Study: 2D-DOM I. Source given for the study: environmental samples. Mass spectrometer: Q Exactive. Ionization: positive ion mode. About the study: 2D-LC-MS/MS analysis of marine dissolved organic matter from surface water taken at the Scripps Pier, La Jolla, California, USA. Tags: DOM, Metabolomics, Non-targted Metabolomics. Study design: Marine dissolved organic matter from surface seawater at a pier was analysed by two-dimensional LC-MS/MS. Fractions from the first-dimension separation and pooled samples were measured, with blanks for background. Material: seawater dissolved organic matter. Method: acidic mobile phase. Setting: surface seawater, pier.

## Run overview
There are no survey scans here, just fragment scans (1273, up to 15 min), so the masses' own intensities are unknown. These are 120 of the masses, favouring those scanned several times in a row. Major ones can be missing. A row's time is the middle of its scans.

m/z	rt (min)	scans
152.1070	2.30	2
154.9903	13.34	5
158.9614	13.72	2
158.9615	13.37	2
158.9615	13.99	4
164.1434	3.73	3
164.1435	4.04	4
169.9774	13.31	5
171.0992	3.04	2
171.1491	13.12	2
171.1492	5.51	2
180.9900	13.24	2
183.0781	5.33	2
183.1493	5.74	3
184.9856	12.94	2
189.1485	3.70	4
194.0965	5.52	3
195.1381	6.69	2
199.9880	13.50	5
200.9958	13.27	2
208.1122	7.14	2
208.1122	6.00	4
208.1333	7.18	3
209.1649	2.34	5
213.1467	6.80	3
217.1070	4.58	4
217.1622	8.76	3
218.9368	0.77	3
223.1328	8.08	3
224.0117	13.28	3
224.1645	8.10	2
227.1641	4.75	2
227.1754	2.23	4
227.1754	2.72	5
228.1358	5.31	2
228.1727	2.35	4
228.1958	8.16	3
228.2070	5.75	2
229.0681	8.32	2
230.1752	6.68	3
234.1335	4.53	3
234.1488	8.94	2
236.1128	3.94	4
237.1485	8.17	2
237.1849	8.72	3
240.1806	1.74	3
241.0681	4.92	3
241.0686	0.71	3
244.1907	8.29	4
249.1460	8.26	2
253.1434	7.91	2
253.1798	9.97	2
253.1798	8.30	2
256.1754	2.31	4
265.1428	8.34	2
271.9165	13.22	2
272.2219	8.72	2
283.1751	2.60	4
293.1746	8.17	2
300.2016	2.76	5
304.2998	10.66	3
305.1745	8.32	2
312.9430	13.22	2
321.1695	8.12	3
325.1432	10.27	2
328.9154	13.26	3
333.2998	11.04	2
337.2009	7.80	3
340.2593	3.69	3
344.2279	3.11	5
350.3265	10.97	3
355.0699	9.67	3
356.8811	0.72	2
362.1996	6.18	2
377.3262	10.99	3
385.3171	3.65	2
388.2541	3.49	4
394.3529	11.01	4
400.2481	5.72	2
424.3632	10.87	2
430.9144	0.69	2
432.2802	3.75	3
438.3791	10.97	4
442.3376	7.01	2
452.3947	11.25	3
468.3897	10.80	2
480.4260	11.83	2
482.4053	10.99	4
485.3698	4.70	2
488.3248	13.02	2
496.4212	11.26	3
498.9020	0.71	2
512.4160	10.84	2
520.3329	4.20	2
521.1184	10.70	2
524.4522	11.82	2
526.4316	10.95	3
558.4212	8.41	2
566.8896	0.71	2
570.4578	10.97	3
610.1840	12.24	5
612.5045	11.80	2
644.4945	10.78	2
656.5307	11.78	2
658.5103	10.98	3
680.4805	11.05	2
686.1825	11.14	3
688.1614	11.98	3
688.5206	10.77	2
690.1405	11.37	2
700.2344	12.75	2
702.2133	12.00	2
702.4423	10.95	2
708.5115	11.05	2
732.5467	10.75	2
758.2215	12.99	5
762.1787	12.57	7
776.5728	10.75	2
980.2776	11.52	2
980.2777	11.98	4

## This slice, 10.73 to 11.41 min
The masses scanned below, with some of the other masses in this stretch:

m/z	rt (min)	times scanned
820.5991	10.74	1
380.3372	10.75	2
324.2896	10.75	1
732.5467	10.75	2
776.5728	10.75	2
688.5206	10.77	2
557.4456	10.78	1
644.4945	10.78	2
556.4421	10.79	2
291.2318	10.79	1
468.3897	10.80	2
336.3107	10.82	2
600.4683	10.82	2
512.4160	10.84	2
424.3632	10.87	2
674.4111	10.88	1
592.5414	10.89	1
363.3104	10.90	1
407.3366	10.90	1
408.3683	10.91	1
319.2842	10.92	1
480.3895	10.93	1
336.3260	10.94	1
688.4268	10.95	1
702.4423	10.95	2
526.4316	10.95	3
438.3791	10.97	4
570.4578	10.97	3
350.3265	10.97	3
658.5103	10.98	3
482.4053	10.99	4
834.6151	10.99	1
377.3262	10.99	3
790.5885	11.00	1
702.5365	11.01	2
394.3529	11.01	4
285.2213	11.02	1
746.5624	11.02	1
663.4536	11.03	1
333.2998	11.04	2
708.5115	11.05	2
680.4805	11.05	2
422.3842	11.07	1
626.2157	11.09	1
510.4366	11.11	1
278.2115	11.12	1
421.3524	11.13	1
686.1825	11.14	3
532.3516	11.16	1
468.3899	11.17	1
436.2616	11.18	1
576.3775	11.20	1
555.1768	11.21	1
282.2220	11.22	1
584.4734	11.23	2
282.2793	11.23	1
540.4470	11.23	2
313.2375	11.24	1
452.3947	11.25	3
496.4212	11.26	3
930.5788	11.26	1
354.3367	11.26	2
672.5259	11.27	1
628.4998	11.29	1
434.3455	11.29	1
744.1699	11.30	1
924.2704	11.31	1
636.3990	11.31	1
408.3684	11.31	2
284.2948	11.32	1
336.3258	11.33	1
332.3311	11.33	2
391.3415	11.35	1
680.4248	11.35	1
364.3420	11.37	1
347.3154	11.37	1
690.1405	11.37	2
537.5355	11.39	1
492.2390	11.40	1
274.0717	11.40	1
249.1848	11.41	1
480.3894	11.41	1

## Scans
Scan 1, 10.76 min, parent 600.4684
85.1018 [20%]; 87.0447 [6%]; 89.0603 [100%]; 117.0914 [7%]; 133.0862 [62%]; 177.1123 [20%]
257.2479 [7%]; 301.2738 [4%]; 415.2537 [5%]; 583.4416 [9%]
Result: [M+NH4]+ of C30H62O10; a weak lead is CCCCCCCCCCOCC(C)OCC(C)OCCOCCOCCOCCOCCOCCOCCO or something close to it. Estimated probability 0.50. Class: Organooxygen compounds.
Peak formulas, by exact mass:
  85.1018 C6H13+
  87.0447 C4H7O2+
  89.0603 C4H9O2+
  117.0914 C6H13O2+
  133.0862 C6H13O3+
  177.1123 C8H17O4+
  257.2479 C16H33O2+
  415.2537 C18H39O10+ loss of C12H27N
  583.4416 C30H63O10+ loss of NH3

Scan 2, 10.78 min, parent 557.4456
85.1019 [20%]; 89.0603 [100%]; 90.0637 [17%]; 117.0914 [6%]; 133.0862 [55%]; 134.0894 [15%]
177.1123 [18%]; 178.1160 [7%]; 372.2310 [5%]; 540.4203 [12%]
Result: Precursor loses NH3 to 540.4203. By mass alone: 133.0862 C6H13O3+, 117.0914 C6H13O2+, 89.0603 C4H9O2+. Possible markers: 133.0862 (polyethylene glycol unit), 89.0603 (polyethylene glycol unit).

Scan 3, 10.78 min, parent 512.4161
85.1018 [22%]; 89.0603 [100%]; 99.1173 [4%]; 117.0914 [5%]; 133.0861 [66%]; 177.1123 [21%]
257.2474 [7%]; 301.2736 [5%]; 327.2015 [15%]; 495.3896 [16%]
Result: Likely Dodecylheptaglycol, CCCCCCCCCCCCOCCOCCOCCOCCOCCOCCOCCO or a close isomer (C26H54O8, [M+NH4]+). Estimated probability 0.70. Class: Organooxygen compounds.
Peak formulas, by exact mass:
  85.1018 C6H13+
  89.0603 C4H9O2+
  117.0914 C6H13O2+
  133.0861 C6H13O3+
  177.1123 C8H17O4+
  257.2474 C16H33O2+
  327.2015 C14H31O8+ loss of C12H27N
  495.3896 C26H55O8+ loss of NH3

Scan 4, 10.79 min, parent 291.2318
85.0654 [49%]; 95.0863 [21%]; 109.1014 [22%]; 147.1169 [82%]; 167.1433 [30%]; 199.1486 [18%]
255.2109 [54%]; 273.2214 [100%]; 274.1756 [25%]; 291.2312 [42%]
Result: Ion formula C19H31O2+; adduct and structure open. Estimated probability 1.00.
Peak formulas, by exact mass:
  85.0654 C5H9O+
  95.0863 C7H11+ loss of C12H20O2
  109.1014 C8H13+ loss of C11H18O2
  147.1169 C11H15+ loss of C8H16O2
  167.1433 C11H19O+ loss of C8H12O
  255.2109 C19H27+ loss of 2 H2O
  273.2214 C19H29O+ loss of H2O
  291.2312 C19H31O2+ precursor

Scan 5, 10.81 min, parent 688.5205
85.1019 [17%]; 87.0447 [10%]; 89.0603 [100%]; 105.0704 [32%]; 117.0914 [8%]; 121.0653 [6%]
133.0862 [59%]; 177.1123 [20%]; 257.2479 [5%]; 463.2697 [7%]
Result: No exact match. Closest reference: Polidocanol, CCCCCCCCCCCCOCCOCCOCCOCCOCCOCCOCCOCCOCCO ([M+NH4]+ 600.4681), shifted by +88.0524 (+C4H8O2). Formula C34H70O12, [M+NH4]+. Treat the relationship as a lead only.
Peak formulas, by exact mass:
  85.1019 C6H13+
  87.0447 C4H7O2+
  89.0603 C4H9O2+
  117.0914 C6H13O2+
  133.0862 C6H13O3+
  177.1123 C8H17O4+
  257.2479 C16H33O2+

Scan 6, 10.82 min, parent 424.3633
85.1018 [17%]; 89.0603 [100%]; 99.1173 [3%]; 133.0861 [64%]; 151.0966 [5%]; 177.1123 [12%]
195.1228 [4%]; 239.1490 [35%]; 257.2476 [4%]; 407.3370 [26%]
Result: Likely Laureth-5, CCCCCCCCCCCCOCCOCCOCCOCCOCCO or a close isomer (C22H46O6, [M+NH4]+). Estimated probability 0.82. Class: Organooxygen compounds.
Peak formulas, by exact mass:
  85.1018 C6H13+
  151.0966 C6H15O4+
  239.1490 C10H23O6+ loss of C12H27N
  407.3370 C22H47O6+ loss of NH3

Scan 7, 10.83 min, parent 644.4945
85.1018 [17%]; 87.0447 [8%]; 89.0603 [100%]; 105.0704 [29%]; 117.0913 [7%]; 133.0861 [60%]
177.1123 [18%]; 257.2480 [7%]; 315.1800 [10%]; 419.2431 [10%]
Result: [M+NH4]+ of C32H66O11; a weak lead is CCCCCCCCCCCCOCCOCCOCCOCCOCCOCCOCCOCCOCCOCCO or something close to it. Estimated probability 0.63. Class: Organooxygen compounds.
Peak formulas, by exact mass:
  85.1018 C6H13+
  87.0447 C4H7O2+
  89.0603 C4H9O2+
  105.0704 C8H9+
  117.0913 C6H13O2+
  133.0861 C6H13O3+
  177.1123 C8H17O4+
  257.2480 C16H33O2+
  315.1800 C16H27O6+

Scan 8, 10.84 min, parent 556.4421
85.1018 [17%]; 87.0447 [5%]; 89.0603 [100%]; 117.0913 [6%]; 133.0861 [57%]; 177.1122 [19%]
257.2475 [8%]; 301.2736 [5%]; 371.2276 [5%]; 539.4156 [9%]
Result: [M+NH4]+ of C28H58O9; a weak lead is Octaethylene glycol monododecyl ether, CCCCCCCCCCCCOCCOCCOCCOCCOCCOCCOCCOCCO or something close to it. Estimated probability 0.58. Class: Organooxygen compounds.
Peak formulas, by exact mass:
  85.1018 C6H13+
  87.0447 C4H7O2+
  89.0603 C4H9O2+
  117.0913 C6H13O2+
  133.0861 C6H13O3+
  177.1122 C8H17O4+
  257.2475 C16H33O2+
  301.2736 C18H37O3+
  371.2276 C16H35O9+ loss of C12H27N
  539.4156 C28H59O9+ loss of NH3

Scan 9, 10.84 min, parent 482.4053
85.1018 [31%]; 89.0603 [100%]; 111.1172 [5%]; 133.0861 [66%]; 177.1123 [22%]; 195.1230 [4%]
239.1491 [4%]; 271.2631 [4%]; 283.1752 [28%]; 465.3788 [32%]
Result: C25H56NO7+; most likely C25H52O7 as [M+NH4]+. No structure assigned. Estimated probability 0.99. Class: Organooxygen compounds.
Peak formulas, by exact mass:
  85.1018 C6H13+
  111.1172 C8H15+
  283.1752 C12H27O7+ loss of C13H29N
  465.3788 C25H53O7+ loss of NH3

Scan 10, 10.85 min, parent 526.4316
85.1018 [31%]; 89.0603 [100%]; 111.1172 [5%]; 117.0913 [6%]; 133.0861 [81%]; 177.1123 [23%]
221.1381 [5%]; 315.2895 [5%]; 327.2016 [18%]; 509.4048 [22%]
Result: C27H60NO8+; most likely C27H56O8 as [M+NH4]+. No structure assigned. Estimated probability 0.96. Class: Organooxygen compounds.
Candidates for C27H56O8 [M+NH4]+, with the chance of each:
  CCCCCCCCCCCCCOCCOCCOCCOCCOCCOCCOCCO, p=19%
  CCCCCCCCCCCC(C)OCCOCCOCCOCCOCCOCCOCCO (in silico), p=10%
  not listed, p=71%
Peak formulas, by exact mass:
  85.1018 C6H13+
  111.1172 C8H15+
  117.0913 C6H13O2+
  327.2016 C14H31O8+ loss of C13H29N
  509.4048 C27H57O8+ loss of NH3

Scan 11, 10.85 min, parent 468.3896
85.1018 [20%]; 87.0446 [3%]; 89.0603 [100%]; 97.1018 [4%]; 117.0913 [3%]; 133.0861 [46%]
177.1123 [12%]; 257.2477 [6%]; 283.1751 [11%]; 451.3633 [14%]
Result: C24H54NO7+; most likely C24H50O7 as [M+NH4]+. No structure assigned. Estimated probability 0.82. Class: Organooxygen compounds.
Candidates for C24H50O7 [M+NH4]+, with the chance of each:
  Hexaethylene glycol monododecyl ether, CCCCCCCCCCCCOCCOCCOCCOCCOCCOCCO, p=38%
  CCCCCCCCCCC(C)OCCOCCOCCOCCOCCOCCO (in silico), p=5%
  not listed, p=57%
Peak formulas, by exact mass:
  85.1018 C6H13+
  257.2477 C16H33O2+
  283.1751 C12H27O7+ loss of C12H27N
  451.3633 C24H51O7+ loss of NH3

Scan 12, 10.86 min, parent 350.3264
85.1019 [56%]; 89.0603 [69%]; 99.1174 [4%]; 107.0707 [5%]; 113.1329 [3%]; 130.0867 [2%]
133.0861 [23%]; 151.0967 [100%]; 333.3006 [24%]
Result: [M+NH4]+ of C19H40O4; a weak lead is 2-[2-(2-tridecoxyethoxy)ethoxy]ethanol, CCCCCCCCCCCCCOCCOCCOCCO or something close to it. Estimated probability 0.57. Class: Organooxygen compounds.
Peak formulas, by exact mass:
  85.1019 C6H13+
  99.1174 C7H15+
  107.0707 C4H11O3+
  151.0967 C6H15O4+ loss of C13H29N
  333.3006 C19H41O4+ loss of NH3

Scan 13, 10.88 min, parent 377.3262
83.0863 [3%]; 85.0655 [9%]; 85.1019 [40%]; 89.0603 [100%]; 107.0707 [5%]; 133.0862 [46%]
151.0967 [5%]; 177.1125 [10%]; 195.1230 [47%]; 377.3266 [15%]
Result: Ion formula C21H45O5+; adduct and structure open. Estimated probability 1.00. Class: Organooxygen compounds.
Peak formulas, by exact mass:
  85.0655 C5H9O+
  85.1019 C6H13+
  107.0707 C4H11O3+
  151.0967 C6H15O4+
  195.1230 C8H19O5+ loss of C13H26
  377.3266 C21H45O5+ precursor

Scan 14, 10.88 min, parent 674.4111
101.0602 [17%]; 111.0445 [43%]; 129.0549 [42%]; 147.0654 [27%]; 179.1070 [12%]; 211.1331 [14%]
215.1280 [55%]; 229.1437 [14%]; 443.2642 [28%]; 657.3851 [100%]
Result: Level 4: C34H56O12 | [M+NH4]+.
Peak formulas, by exact mass:
  101.0602 C5H9O2+
  111.0445 C6H7O2+
  129.0549 C6H9O3+
  147.0654 C6H11O4+
  179.1070 C11H15O2+
  211.1331 C12H19O3+
  215.1280 C11H19O4+
  229.1437 C12H21O4+
  443.2642 C23H39O8+
  657.3851 C34H57O12+ loss of NH3

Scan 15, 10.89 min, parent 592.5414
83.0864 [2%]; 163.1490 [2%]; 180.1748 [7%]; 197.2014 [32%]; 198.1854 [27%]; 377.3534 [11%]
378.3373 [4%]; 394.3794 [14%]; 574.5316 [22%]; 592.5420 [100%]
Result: [M+H]+ of C36H69N3O3; best candidate, uncertain: 1,14,27-triazacyclononatriacontane-2,15,28-trione, O=C1CCCCCCCCCCCNC(=O)CCCCCCCCCCCNC(=O)CCCCCCCCCCCN1. Estimated probability 0.54.
Candidates for C36H69N3O3 [M+H]+, with the chance of each:
  1,14,27-triazacyclononatriacontane-2,15,28-trione, O=C1CCCCCCCCCCCNC(=O)CCCCCCCCCCCNC(=O)CCCCCCCCCCCN1, p=54%
  not listed, p=46%
Peak formulas, by exact mass:
  83.0864 C6H11+
  163.1490 C12H19+
  180.1748 C12H22N+
  197.2014 C12H25N2+
  198.1854 C12H24NO+
  377.3534 C24H45N2O+
  378.3373 C24H44NO2+
  394.3794 C24H48N3O+ loss of C12H22O2
  574.5316 C36H68N3O2+ loss of H2O
  592.5420 C36H70N3O3+ precursor

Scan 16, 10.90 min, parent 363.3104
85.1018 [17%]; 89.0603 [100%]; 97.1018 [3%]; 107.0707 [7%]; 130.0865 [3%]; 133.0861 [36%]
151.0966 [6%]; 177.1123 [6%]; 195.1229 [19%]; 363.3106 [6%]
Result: Ion formula C20H43O5+; adduct and structure open. Estimated probability 1.00. Class: Organooxygen compounds.
Peak formulas, by exact mass:
  85.1018 C6H13+
  107.0707 C4H11O3+
  151.0966 C6H15O4+
  195.1229 C8H19O5+ loss of C12H24
  363.3106 C20H43O5+ precursor

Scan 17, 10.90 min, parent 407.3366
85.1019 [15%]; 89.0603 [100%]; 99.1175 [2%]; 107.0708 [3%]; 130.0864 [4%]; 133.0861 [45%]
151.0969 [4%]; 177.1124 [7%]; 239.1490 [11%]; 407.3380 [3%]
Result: Elutes with scan 6, and together they fit one molecule, C22H46O6, as [M+NH4]+ there and [M+H]+ here. C22H46O6, [M+H]+: Laureth-5 or an isomer (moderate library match). C(COCCOCCOCCO)OCCOCCCCCCCCCCCC Branching and double-bond position are not determined by this spectrum. (Organic oxygen compounds > Organooxygen compounds).
Peak formulas, by exact mass:
  85.1019 C6H13+
  99.1175 C7H15+
  151.0969 C6H15O4+
  239.1490 C10H23O6+ loss of C12H24
  407.3380 C22H47O6+ precursor

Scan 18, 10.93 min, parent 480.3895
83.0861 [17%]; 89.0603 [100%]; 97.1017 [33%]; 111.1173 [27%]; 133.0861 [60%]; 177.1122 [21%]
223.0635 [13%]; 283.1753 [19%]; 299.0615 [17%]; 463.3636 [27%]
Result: C25H54NO7+; most likely C25H50O7 as [M+NH4]+. No structure assigned. Estimated probability 0.92. Class: Organooxygen compounds.
Peak formulas, by exact mass:
  83.0861 C6H11+
  97.1017 C7H13+
  111.1173 C8H15+
  283.1753 C12H27O7+ loss of C13H27N
  463.3636 C25H51O7+ loss of NH3

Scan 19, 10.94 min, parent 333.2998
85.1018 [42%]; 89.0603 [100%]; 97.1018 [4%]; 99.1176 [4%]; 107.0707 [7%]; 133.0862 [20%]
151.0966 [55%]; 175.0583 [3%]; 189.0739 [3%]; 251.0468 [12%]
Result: Elutes with scan 12, and the two masses fit one molecule, C19H40O4, as [M+NH4]+ there and [M+H]+ here. [M+H]+ of C19H40O4; a weak lead is 2-[2-(2-tridecoxyethoxy)ethoxy]ethanol, CCCCCCCCCCCCCOCCOCCOCCO or something close to it. Estimated probability 0.61. Class: Organooxygen compounds.
Peak formulas, by exact mass:
  85.1018 C6H13+
  107.0707 C4H11O3+
  151.0966 C6H15O4+ loss of C13H26

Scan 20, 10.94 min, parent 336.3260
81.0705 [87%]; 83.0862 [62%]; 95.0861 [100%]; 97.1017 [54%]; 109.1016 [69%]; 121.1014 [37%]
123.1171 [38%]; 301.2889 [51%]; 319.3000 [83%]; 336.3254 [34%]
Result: C22H42NO+; most likely C22H41NO as [M+H]+. No structure assigned. Estimated probability 0.95.
Peak formulas, by exact mass:
  81.0705 C6H9+
  83.0862 C6H11+
  95.0861 C7H11+
  97.1017 C7H13+
  109.1016 C8H13+
  121.1014 C9H13+
  123.1171 C9H15+
  301.2889 C22H37+ loss of H2O + NH3
  319.3000 C22H39O+ loss of NH3
  336.3254 C22H42NO+ precursor

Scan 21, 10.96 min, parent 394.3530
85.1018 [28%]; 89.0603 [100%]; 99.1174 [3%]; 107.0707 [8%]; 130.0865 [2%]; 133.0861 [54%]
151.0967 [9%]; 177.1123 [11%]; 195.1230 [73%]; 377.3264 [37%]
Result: C21H48NO5+; most likely C21H44O5 as [M+NH4]+. No structure assigned. Estimated probability 0.95. Class: Organooxygen compounds.
Candidates for C21H44O5 [M+NH4]+, with the chance of each:
  2-[2-[2-(2-tridecoxyethoxy)ethoxy]ethoxy]ethanol, CCCCCCCCCCCCCOCCOCCOCCOCCO, p=13%
  2-[2-[2-(2-tridecan-7-yloxyethoxy)ethoxy]ethoxy]ethanol, CCCCCCC(CCCCCC)OCCOCCOCCOCCO, p=6%
  CCCCCCCCCCCC(C)OCCOCCOCCOCCO (in silico), p=4%
  not listed, p=77%
Peak formulas, by exact mass:
  85.1018 C6H13+
  107.0707 C4H11O3+
  151.0967 C6H15O4+
  195.1230 C8H19O5+ loss of C13H29N
  377.3264 C21H45O5+ loss of NH3

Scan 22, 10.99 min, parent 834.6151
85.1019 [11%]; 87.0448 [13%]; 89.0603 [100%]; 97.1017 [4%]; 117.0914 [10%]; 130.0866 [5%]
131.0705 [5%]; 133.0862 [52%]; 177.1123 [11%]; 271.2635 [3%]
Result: [M+NH4]+ of C41H84O15; a weak lead is CCCCCCCCCCCCCOCCOCCOCCOCCOCCOCCOCCOCCOCCOCCOCCOCCOCCOCCO or something close to it. Estimated probability 0.51. Class: Organooxygen compounds.
Candidates for C41H84O15 [M+NH4]+, with the chance of each:
  CCCCCCCCCCCCCOCCOCCOCCOCCOCCOCCOCCOCCOCCOCCOCCOCCOCCOCCO, p=37%
  CC(C)CCCCCCCCCCOCCOCCOCCOCCOCCOCCOCCOCCOCCOCCOCCOCCOCCOCCO, p=5%
  not listed, p=58%
Peak formulas, by exact mass:
  85.1019 C6H13+
  87.0448 C4H7O2+
  89.0603 C4H9O2+
  97.1017 C7H13+
  117.0914 C6H13O2+
  131.0705 C6H11O3+
  133.0862 C6H13O3+
  177.1123 C8H17O4+

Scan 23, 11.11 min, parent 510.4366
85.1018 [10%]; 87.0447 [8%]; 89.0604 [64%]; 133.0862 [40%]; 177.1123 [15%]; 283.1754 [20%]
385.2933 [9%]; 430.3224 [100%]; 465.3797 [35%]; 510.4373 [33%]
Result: Tentative composition C27H60NO7+. This spectrum alone may not be enough to confirm it. Estimated probability 0.77.
Candidates for C27H56O7 [M+NH4]+, with the chance of each:
  CCCCCCCCCCCCCCCOCCOCCOCCOCCOCCOCCO, p=37%
  not listed, p=63%
Peak formulas, by exact mass:
  85.1018 C6H13+
  87.0447 C4H7O2+
  283.1754 C12H27O7+
  465.3797 C25H53O7+ loss of C2H7N
  510.4373 C27H60NO7+ precursor

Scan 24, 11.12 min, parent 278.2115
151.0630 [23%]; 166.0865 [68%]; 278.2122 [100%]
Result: [M+H]+, C17H27NO2, CCCCC(CC)COC(=O)c1ccc(N(C)C)cc1, 2-Ethylhexyl 4-(dimethylamino)benzoate [level 2] Alternative with the same formula: Terbucarb (CNC(=O)Oc1c(C(C)(C)C)cc(C)cc1C(C)(C)C). (Benzenoids / Benzene and substituted derivatives).
Peak formulas, by exact mass:
  151.0630 C8H9NO2+•
  166.0865 C9H12NO2+ loss of C8H16
  278.2122 C17H28NO2+ precursor

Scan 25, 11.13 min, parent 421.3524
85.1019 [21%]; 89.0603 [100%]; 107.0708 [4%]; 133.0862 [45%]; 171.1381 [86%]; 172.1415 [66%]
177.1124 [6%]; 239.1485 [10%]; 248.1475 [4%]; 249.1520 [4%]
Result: C23H49O6+; most likely C23H48O6 as [M+H]+. No structure assigned. Estimated probability 0.75.
Candidates for C23H48O6 [M+H]+, with the chance of each:
  2-[2-[2-[2-(2-tridecoxyethoxy)ethoxy]ethoxy]ethoxy]ethanol, CCCCCCCCCCCCCOCCOCCOCCOCCOCCO, p=26%
  not listed, p=74%
Peak formulas, by exact mass:
  85.1019 C6H13+
  171.1381 C10H19O2+

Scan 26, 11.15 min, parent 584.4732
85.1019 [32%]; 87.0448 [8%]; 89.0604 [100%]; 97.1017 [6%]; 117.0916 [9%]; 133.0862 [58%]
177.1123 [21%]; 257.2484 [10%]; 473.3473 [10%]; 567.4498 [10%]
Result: [M+NH4]+ of C30H62O9; a weak lead is CCCCCCCCCCCCCCOCCOCCOCCOCCOCCOCCOCCOCCO or something close to it. Estimated probability 0.64. Class: Organooxygen compounds.
Peak formulas, by exact mass:
  85.1019 C6H13+
  87.0448 C4H7O2+
  89.0604 C4H9O2+
  97.1017 C7H13+
  117.0916 C6H13O2+
  133.0862 C6H13O3+
  177.1123 C8H17O4+
  257.2484 C16H33O2+

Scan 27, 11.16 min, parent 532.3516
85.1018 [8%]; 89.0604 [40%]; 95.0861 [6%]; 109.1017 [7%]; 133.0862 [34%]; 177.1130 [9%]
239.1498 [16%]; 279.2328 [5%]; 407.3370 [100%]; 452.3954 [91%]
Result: Tentative composition C24H54NO9S+. This spectrum alone may not be enough to confirm it. Estimated probability 0.54.
Candidates for C24H50O9S [M+NH4]+, with the chance of each:
  CCCCCCCCCCCCCCOCCOCCOCCOCCOCCOS(=O)(=O)O, p=26%
  not listed, p=74%
Peak formulas, by exact mass:
  85.1018 C6H13+
  89.0604 C4H9O2+
  95.0861 C7H11+
  109.1017 C8H13+
  133.0862 C6H13O3+
  177.1130 C8H17O4+
  239.1498 C10H23O6+
  279.2328 C18H31O2+
  407.3370 C22H47O6+ loss of C2H7NO3S

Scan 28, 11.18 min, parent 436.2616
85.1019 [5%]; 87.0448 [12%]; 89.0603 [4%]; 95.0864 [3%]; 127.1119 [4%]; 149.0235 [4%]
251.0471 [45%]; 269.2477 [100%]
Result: Candidate ion formulas, none certain: C24H39NO4P+ 0.18.

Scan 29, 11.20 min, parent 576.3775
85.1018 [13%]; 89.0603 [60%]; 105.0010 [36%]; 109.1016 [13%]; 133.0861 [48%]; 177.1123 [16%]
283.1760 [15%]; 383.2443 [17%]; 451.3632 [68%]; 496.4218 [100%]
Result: Precursor loses SO3 to 496.4218. By mass alone: 133.0861 C6H13O3+, 109.1016 C8H13+, 89.0603 C4H9O2+, 85.1018 C6H13+. Possible markers: 133.0861 (polyethylene glycol unit), 89.0603 (polyethylene glycol unit).

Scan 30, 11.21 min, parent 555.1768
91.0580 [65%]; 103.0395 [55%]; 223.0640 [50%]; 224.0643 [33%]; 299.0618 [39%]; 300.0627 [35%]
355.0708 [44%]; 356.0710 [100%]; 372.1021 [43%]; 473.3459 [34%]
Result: By mass alone: 103.0395 C4H7O3+.

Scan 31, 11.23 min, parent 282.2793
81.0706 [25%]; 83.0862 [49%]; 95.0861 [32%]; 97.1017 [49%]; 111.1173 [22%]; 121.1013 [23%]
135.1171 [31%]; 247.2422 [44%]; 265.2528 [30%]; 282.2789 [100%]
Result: A weak lead: FA 18:1 amide, C18H35NO, [M+H]+. Estimated probability 0.52.
Peak formulas, by exact mass:
  81.0706 C6H9+
  83.0862 C6H11+ loss of C12H25NO
  95.0861 C7H11+ loss of C11H25NO
  97.1017 C7H13+ loss of C11H23NO
  111.1173 C8H15+ loss of C10H21NO
  121.1013 C9H13+
  135.1171 C10H15+
  247.2422 C18H31+ loss of H2O + NH3
  265.2528 C18H33O+ loss of NH3
  282.2789 C18H36NO+ precursor

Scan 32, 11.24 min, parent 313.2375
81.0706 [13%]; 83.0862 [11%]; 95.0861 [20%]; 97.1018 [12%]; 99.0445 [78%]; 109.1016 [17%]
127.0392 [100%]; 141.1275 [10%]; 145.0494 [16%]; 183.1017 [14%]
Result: C18H33O4+; most likely C18H32O4 as [M+H]+. No structure assigned. Estimated probability 0.89. Class: Fatty Acyls.
Peak formulas, by exact mass:
  81.0706 C6H9+
  83.0862 C6H11+
  95.0861 C7H11+
  97.1018 C7H13+
  99.0445 C5H7O2+
  109.1016 C8H13+
  127.0392 C6H7O3+ loss of C12H26O
  141.1275 C9H17O+ loss of C9H16O3
  145.0494 C6H9O4+ loss of C12H24
  183.1017 C10H15O3+ loss of C8H18O

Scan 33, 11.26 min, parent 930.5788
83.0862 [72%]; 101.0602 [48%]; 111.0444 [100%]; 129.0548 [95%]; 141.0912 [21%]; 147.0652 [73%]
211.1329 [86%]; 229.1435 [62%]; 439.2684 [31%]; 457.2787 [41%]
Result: Tentative composition C48H84NO16+. Estimated probability 0.75.
Peak formulas, by exact mass:
  83.0862 C6H11+
  101.0602 C5H9O2+
  111.0444 C6H7O2+
  129.0548 C6H9O3+
  141.0912 C8H13O2+
  147.0652 C6H11O4+
  211.1329 C12H19O3+
  229.1435 C12H21O4+
  457.2787 C34H35N+•

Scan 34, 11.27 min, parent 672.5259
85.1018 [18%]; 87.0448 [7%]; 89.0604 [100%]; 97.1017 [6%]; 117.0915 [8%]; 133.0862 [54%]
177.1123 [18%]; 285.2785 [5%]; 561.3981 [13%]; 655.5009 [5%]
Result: C34H74NO11+; most likely C34H70O11 as [M+NH4]+. No structure assigned. Estimated probability 0.97. Class: Organooxygen compounds.
Candidates for C34H70O11 [M+NH4]+, with the chance of each:
  CCCCCCCCCCCCCCOCCOCCOCCOCCOCCOCCOCCOCCOCCOCCO, p=50%
  not listed, p=50%
Peak formulas, by exact mass:
  85.1018 C6H13+
  87.0448 C4H7O2+
  89.0604 C4H9O2+
  97.1017 C7H13+
  117.0915 C6H13O2+
  133.0862 C6H13O3+
  177.1123 C8H17O4+
  285.2785 C18H37O2+
  655.5009 C34H71O11+ loss of NH3

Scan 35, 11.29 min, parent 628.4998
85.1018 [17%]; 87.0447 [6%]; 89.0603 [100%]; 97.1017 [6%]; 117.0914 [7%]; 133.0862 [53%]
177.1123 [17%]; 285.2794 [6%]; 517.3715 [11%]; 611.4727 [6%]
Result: Level 3: related to the [M+NH4]+ ion of Polidocanol, CCCCCCCCCCCCOCCOCCOCCOCCOCCOCCOCCOCCOCCO, with +C2H4 (+28.0313 Da). Ion C32H70NO10+, neutral C32H66O10. Probably C2H4 more (chain two carbons longer, or two methyls); the site is not known. Treat the relationship as a lead only.
Peak formulas, by exact mass:
  85.1018 C6H13+
  87.0447 C4H7O2+
  89.0603 C4H9O2+
  97.1017 C7H13+
  117.0914 C6H13O2+
  133.0862 C6H13O3+
  177.1123 C8H17O4+
  285.2794 C18H37O2+
  611.4727 C32H67O10+ loss of NH3

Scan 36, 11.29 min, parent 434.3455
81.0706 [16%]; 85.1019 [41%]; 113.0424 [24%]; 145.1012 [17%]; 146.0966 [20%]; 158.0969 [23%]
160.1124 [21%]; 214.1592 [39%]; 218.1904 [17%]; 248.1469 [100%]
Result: By mass alone: 160.1124 C11H14N+, 158.0969 C11H12N+, 146.0966 C10H12N+, 145.1012 C11H13+.

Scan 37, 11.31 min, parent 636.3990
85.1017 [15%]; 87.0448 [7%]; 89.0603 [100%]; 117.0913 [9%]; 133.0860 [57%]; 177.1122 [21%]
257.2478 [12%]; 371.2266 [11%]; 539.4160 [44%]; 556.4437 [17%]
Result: Likely CCCCCCCCCCCCOCCOCCOCCOCCOCCOCCOCCOCCOS(=O)(=O)O or a close isomer (C28H58O12S, [M+NH4]+). Estimated probability 0.72. Class: Organic sulfuric acids and derivatives.
Peak formulas, by exact mass:
  85.1017 C6H13+
  87.0448 C4H7O2+
  89.0603 C4H9O2+
  117.0913 C6H13O2+
  133.0860 C6H13O3+
  177.1122 C8H17O4+
  257.2478 C16H33O2+
  539.4160 C28H59O9+ loss of H3NO3S

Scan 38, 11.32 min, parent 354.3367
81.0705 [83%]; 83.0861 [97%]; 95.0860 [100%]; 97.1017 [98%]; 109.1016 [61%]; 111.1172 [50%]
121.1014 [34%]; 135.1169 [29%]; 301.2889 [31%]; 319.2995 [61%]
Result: Ion formula C22H44NO2+; adduct and structure open. Estimated probability 0.96.
Peak formulas, by exact mass:
  81.0705 C6H9+
  83.0861 C6H11+
  95.0860 C7H11+
  97.1017 C7H13+
  109.1016 C8H13+
  111.1172 C8H15+
  121.1014 C9H13+
  135.1169 C10H15+
  301.2889 C22H37+ loss of 2 H2O + NH3
  319.2995 C22H39O+ loss of H2O + NH3

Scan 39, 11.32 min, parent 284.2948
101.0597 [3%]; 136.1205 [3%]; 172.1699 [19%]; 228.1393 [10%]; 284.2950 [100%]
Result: C18H38NO+; most likely C18H37NO as [M+H]+. No structure assigned. Estimated probability 0.89.
Candidates for C18H37NO [M+H]+, with the chance of each:
  8-methyl-N-octylnonanamide, CCCCCCCCNC(=O)CCCCCCC(C)C, p=7%
  N-(6-methylheptyl)decanamide, CCCCCCCCCC(=O)NCCCCCC(C)C, p=4%
  not listed, p=89%
Peak formulas, by exact mass:
  172.1699 C10H22NO+ loss of C8H16
  284.2950 C18H38NO+ precursor

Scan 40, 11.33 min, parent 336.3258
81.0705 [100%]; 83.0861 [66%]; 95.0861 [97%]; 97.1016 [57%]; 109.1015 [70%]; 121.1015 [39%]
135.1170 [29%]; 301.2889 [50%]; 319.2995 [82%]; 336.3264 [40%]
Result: Ion formula C22H42NO+; adduct and structure open. Estimated probability 0.99.
Peak formulas, by exact mass:
  81.0705 C6H9+
  83.0861 C6H11+
  95.0861 C7H11+
  97.1016 C7H13+
  109.1015 C8H13+
  121.1015 C9H13+
  135.1170 C10H15+
  301.2889 C22H37+ loss of H2O + NH3
  319.2995 C22H39O+ loss of NH3
  336.3264 C22H42NO+ precursor

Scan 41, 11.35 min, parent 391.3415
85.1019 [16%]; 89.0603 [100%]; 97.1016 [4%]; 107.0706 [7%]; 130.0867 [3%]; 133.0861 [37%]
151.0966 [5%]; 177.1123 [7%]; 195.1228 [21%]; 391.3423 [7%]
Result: Likely 2-[2-[2-(2-tetradecoxyethoxy)ethoxy]ethoxy]ethanol, CCCCCCCCCCCCCCOCCOCCOCCOCCO or a close isomer (C22H46O5, [M+H]+). Estimated probability 0.71. Class: Organooxygen compounds.
Peak formulas, by exact mass:
  85.1019 C6H13+
  107.0706 C4H11O3+
  151.0966 C6H15O4+
  195.1228 C8H19O5+ loss of C14H28
  391.3423 C22H47O5+ precursor

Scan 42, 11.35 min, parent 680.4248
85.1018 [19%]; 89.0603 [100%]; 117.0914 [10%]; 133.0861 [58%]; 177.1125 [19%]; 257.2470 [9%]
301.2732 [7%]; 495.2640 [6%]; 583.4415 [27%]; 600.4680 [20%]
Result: [M+NH4]+ of C30H62O13S; a weak lead is CCCCCCCCCCCCOCCOCCOCCOCCOCCOCCOCCOCCOCCOS(=O)(=O)O or something close to it. Estimated probability 0.59. Class: Organic sulfuric acids and derivatives.
Peak formulas, by exact mass:
  85.1018 C6H13+
  89.0603 C4H9O2+
  117.0914 C6H13O2+
  133.0861 C6H13O3+
  177.1125 C8H17O4+
  583.4415 C30H63O10+ loss of H3NO3S

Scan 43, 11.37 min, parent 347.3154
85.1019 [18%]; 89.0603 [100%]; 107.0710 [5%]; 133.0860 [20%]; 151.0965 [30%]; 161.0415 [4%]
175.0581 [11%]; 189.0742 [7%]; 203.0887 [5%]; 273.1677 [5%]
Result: Likely 2-[2-(2-tetradecoxyethoxy)ethoxy]ethanol, CCCCCCCCCCCCCCOCCOCCOCCO or a close isomer (C20H42O4, [M+H]+). Estimated probability 0.71. Class: Organooxygen compounds.
Peak formulas, by exact mass:
  85.1019 C6H13+
  107.0710 C4H11O3+
  151.0965 C6H15O4+ loss of C14H28

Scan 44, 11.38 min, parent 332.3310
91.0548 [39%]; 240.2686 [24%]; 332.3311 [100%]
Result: Likely Benzyl-dimethyl-tetradecylammonium, CCCCCCCCCCCCCC[N+](C)(C)Cc1ccccc1 or a close isomer (C23H42N, [M]+). Estimated probability 0.73. Class: Benzene and substituted derivatives.
Peak formulas, by exact mass:
  91.0548 C7H7+
  240.2686 C16H34N+ loss of C7H8
  332.3311 C23H42N+ precursor

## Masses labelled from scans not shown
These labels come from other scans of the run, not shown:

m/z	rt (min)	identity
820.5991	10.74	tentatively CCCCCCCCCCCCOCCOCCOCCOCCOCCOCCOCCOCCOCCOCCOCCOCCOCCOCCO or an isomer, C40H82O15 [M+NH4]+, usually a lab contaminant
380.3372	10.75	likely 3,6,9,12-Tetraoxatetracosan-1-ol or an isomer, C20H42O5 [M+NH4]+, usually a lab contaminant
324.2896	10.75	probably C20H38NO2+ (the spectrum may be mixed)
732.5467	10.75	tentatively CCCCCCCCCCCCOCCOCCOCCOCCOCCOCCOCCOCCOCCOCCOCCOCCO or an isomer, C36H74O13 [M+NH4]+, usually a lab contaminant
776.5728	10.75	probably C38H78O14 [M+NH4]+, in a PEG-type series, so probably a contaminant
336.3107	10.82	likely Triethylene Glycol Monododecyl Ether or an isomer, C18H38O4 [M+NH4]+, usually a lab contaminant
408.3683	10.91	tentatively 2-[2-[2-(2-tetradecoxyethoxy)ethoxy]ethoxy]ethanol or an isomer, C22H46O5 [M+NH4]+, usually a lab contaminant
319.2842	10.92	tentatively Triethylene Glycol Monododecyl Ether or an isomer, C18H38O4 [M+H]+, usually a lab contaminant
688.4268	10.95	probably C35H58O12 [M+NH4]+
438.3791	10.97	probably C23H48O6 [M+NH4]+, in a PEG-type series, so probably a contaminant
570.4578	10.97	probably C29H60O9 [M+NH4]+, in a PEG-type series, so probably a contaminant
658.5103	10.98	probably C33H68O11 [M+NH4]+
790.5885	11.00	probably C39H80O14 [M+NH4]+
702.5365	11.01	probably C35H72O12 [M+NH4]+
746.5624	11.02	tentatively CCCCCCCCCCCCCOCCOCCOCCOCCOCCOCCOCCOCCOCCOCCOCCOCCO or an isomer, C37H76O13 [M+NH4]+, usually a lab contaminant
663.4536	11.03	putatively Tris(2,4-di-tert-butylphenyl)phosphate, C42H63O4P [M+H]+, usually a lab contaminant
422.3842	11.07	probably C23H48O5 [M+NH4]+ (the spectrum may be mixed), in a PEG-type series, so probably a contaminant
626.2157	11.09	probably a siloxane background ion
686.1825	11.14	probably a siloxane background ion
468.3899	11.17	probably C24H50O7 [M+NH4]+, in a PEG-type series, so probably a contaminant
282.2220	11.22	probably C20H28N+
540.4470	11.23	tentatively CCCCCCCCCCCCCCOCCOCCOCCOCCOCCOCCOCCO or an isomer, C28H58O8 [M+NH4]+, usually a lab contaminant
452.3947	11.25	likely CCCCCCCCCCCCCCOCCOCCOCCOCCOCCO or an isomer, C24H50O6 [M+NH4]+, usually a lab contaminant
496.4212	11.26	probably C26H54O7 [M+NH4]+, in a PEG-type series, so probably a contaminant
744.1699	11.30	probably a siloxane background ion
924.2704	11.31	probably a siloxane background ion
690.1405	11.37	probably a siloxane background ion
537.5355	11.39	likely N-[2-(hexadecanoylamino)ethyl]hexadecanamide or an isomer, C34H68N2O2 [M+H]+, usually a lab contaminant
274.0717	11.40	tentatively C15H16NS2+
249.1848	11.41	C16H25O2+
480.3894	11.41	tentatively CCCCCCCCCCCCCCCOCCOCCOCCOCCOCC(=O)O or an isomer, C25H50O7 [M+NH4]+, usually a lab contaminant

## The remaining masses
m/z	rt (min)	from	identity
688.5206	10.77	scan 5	probably C34H70O12 [M+NH4]+, in a PEG-type series, so probably a contaminant
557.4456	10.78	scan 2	unknown
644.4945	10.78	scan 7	tentatively CCCCCCCCCCCCOCCOCCOCCOCCOCCOCCOCCOCCOCCOCCO or an isomer, C32H66O11 [M+NH4]+, usually a lab contaminant
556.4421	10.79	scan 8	tentatively Octaethylene glycol monododecyl ether or an isomer, C28H58O9 [M+NH4]+, usually a lab contaminant
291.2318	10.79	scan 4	C19H31O2+
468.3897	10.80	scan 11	probably C24H50O7 [M+NH4]+, in a PEG-type series, so probably a contaminant
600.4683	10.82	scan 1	tentatively CCCCCCCCCCOCC(C)OCC(C)OCCOCCOCCOCCOCCOCCOCCO or an isomer, C30H62O10 [M+NH4]+, usually a lab contaminant
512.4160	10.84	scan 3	likely Dodecylheptaglycol or an isomer, C26H54O8 [M+NH4]+, usually a lab contaminant
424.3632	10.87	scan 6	likely Laureth-5 or an isomer, C22H46O6 [M+NH4]+, usually a lab contaminant
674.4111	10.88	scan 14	probably C34H56O12 [M+NH4]+
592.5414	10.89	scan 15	tentatively 1,14,27-triazacyclononatriacontane-2,15,28-trione, C36H69N3O3 [M+H]+, usually a lab contaminant
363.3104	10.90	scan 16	C20H43O5+
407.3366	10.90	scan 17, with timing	probably [M+H]+ of the molecule that gives 424.3632 (likely Laureth-5 or an isomer), usually a lab contaminant
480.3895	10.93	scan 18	probably C25H50O7 [M+NH4]+
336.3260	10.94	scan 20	probably C22H41NO [M+H]+
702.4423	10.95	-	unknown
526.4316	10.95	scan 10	probably C27H56O8 [M+NH4]+, in a PEG-type series, so probably a contaminant
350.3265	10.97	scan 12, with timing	probably [M+NH4]+ of the molecule that gives 333.2998 (tentatively 2-[2-(2-tridecoxyethoxy)ethoxy]ethanol or an isomer), usually a lab contaminant
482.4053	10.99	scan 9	probably C25H52O7 [M+NH4]+, in a PEG-type series, so probably a contaminant
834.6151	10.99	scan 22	tentatively CCCCCCCCCCCCCOCCOCCOCCOCCOCCOCCOCCOCCOCCOCCOCCOCCOCCOCCO or an isomer, C41H84O15 [M+NH4]+, usually a lab contaminant
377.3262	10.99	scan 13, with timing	probably [M+H]+ of the molecule that gives 394.3529 (C21H44O5), in a PEG-type series, so probably a contaminant
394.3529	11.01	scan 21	probably C21H44O5 [M+NH4]+, in a PEG-type series, so probably a contaminant
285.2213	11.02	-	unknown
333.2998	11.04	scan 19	tentatively 2-[2-(2-tridecoxyethoxy)ethoxy]ethanol or an isomer, C19H40O4 [M+H]+, usually a lab contaminant
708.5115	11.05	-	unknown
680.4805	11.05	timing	probably [M+NH4]+ of the molecule that gives 663.4536 (putatively Tris(2,4-di-tert-butylphenyl)phosphate), usually a lab contaminant
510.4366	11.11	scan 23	tentatively C27H60NO7+, in a PEG-type series, so probably a contaminant
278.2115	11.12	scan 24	putatively 2-Ethylhexyl 4-(dimethylamino)benzoate or an isomer, C17H27NO2 [M+H]+
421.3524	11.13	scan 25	probably C23H48O6 [M+H]+
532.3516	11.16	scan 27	tentatively C24H54NO9S+
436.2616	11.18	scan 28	unknown
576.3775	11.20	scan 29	unknown
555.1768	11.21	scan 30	unknown
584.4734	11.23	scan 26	tentatively CCCCCCCCCCCCCCOCCOCCOCCOCCOCCOCCOCCOCCO or an isomer, C30H62O9 [M+NH4]+, usually a lab contaminant
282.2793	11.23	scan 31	tentatively FA 18:1 amide, C18H35NO [M+H]+, usually a lab contaminant
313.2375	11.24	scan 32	probably C18H32O4 [M+H]+
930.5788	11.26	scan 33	tentatively C48H84NO16+
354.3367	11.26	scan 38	C22H44NO2+
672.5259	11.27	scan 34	probably C34H70O11 [M+NH4]+, in a PEG-type series, so probably a contaminant
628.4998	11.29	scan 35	probably C32H66O10 [M+NH4]+, in a PEG-type series, so probably a contaminant
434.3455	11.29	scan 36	unknown
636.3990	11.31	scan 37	likely CCCCCCCCCCCCOCCOCCOCCOCCOCCOCCOCCOCCOS(=O)(=O)O or an isomer, C28H58O12S [M+NH4]+, usually a lab contaminant
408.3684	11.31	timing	probably [M+NH4]+ of the molecule that gives 391.3415 (C22H46O5), usually a lab contaminant
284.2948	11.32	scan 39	probably C18H37NO [M+H]+
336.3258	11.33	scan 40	C22H42NO+
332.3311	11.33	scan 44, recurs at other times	likely Benzyl-dimethyl-tetradecylammonium or an isomer, C23H42N [M]+, usually a lab contaminant (perhaps background, or a peak's tail)
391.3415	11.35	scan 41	likely 2-[2-[2-(2-tetradecoxyethoxy)ethoxy]ethoxy]ethanol or an isomer, C22H46O5 [M+H]+, usually a lab contaminant
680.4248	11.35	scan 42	tentatively CCCCCCCCCCCCOCCOCCOCCOCCOCCOCCOCCOCCOCCOS(=O)(=O)O or an isomer, C30H62O13S [M+NH4]+, usually a lab contaminant
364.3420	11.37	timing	probably [M+NH4]+ of the molecule that gives 347.3154 (likely 2-[2-(2-tetradecoxyethoxy)ethoxy]ethanol or an isomer), usually a lab contaminant
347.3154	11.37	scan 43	likely 2-[2-(2-tetradecoxyethoxy)ethoxy]ethanol or an isomer, C20H42O4 [M+H]+, usually a lab contaminant
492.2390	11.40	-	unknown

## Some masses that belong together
- At 10.87 min, 2 masses probably come from one molecule, likely Laureth-5 or an isomer (C22H46O6), usually a lab contaminant: 424.3632 [M+NH4]+ and 407.3366 [M+H]+.
- At 11.01 min, 2 masses probably come from one molecule, C21H44O5, in a PEG-type series, so probably a contaminant: 394.3529 [M+NH4]+ and 377.3262 [M+H]+.
- At 11.03 min, 2 masses probably come from one molecule, putatively Tris(2,4-di-tert-butylphenyl)phosphate (C42H63O4P), usually a lab contaminant: 663.4536 [M+H]+ and 680.4805 [M+NH4]+.
- At 11.04 min, 2 masses probably come from one molecule, tentatively 2-[2-(2-tridecoxyethoxy)ethoxy]ethanol or an isomer (C19H40O4), usually a lab contaminant: 333.2998 [M+H]+ and 350.3265 [M+NH4]+.
- At 11.35 min, 2 masses probably come from one molecule, likely 2-[2-[2-(2-tetradecoxyethoxy)ethoxy]ethoxy]ethanol or an isomer (C22H46O5), usually a lab contaminant: 391.3415 [M+H]+ and 408.3684 [M+NH4]+.
- At 11.37 min, 2 masses probably come from one molecule, likely 2-[2-(2-tetradecoxyethoxy)ethoxy]ethanol or an isomer (C20H42O4), usually a lab contaminant: 347.3154 [M+H]+ and 364.3420 [M+NH4]+.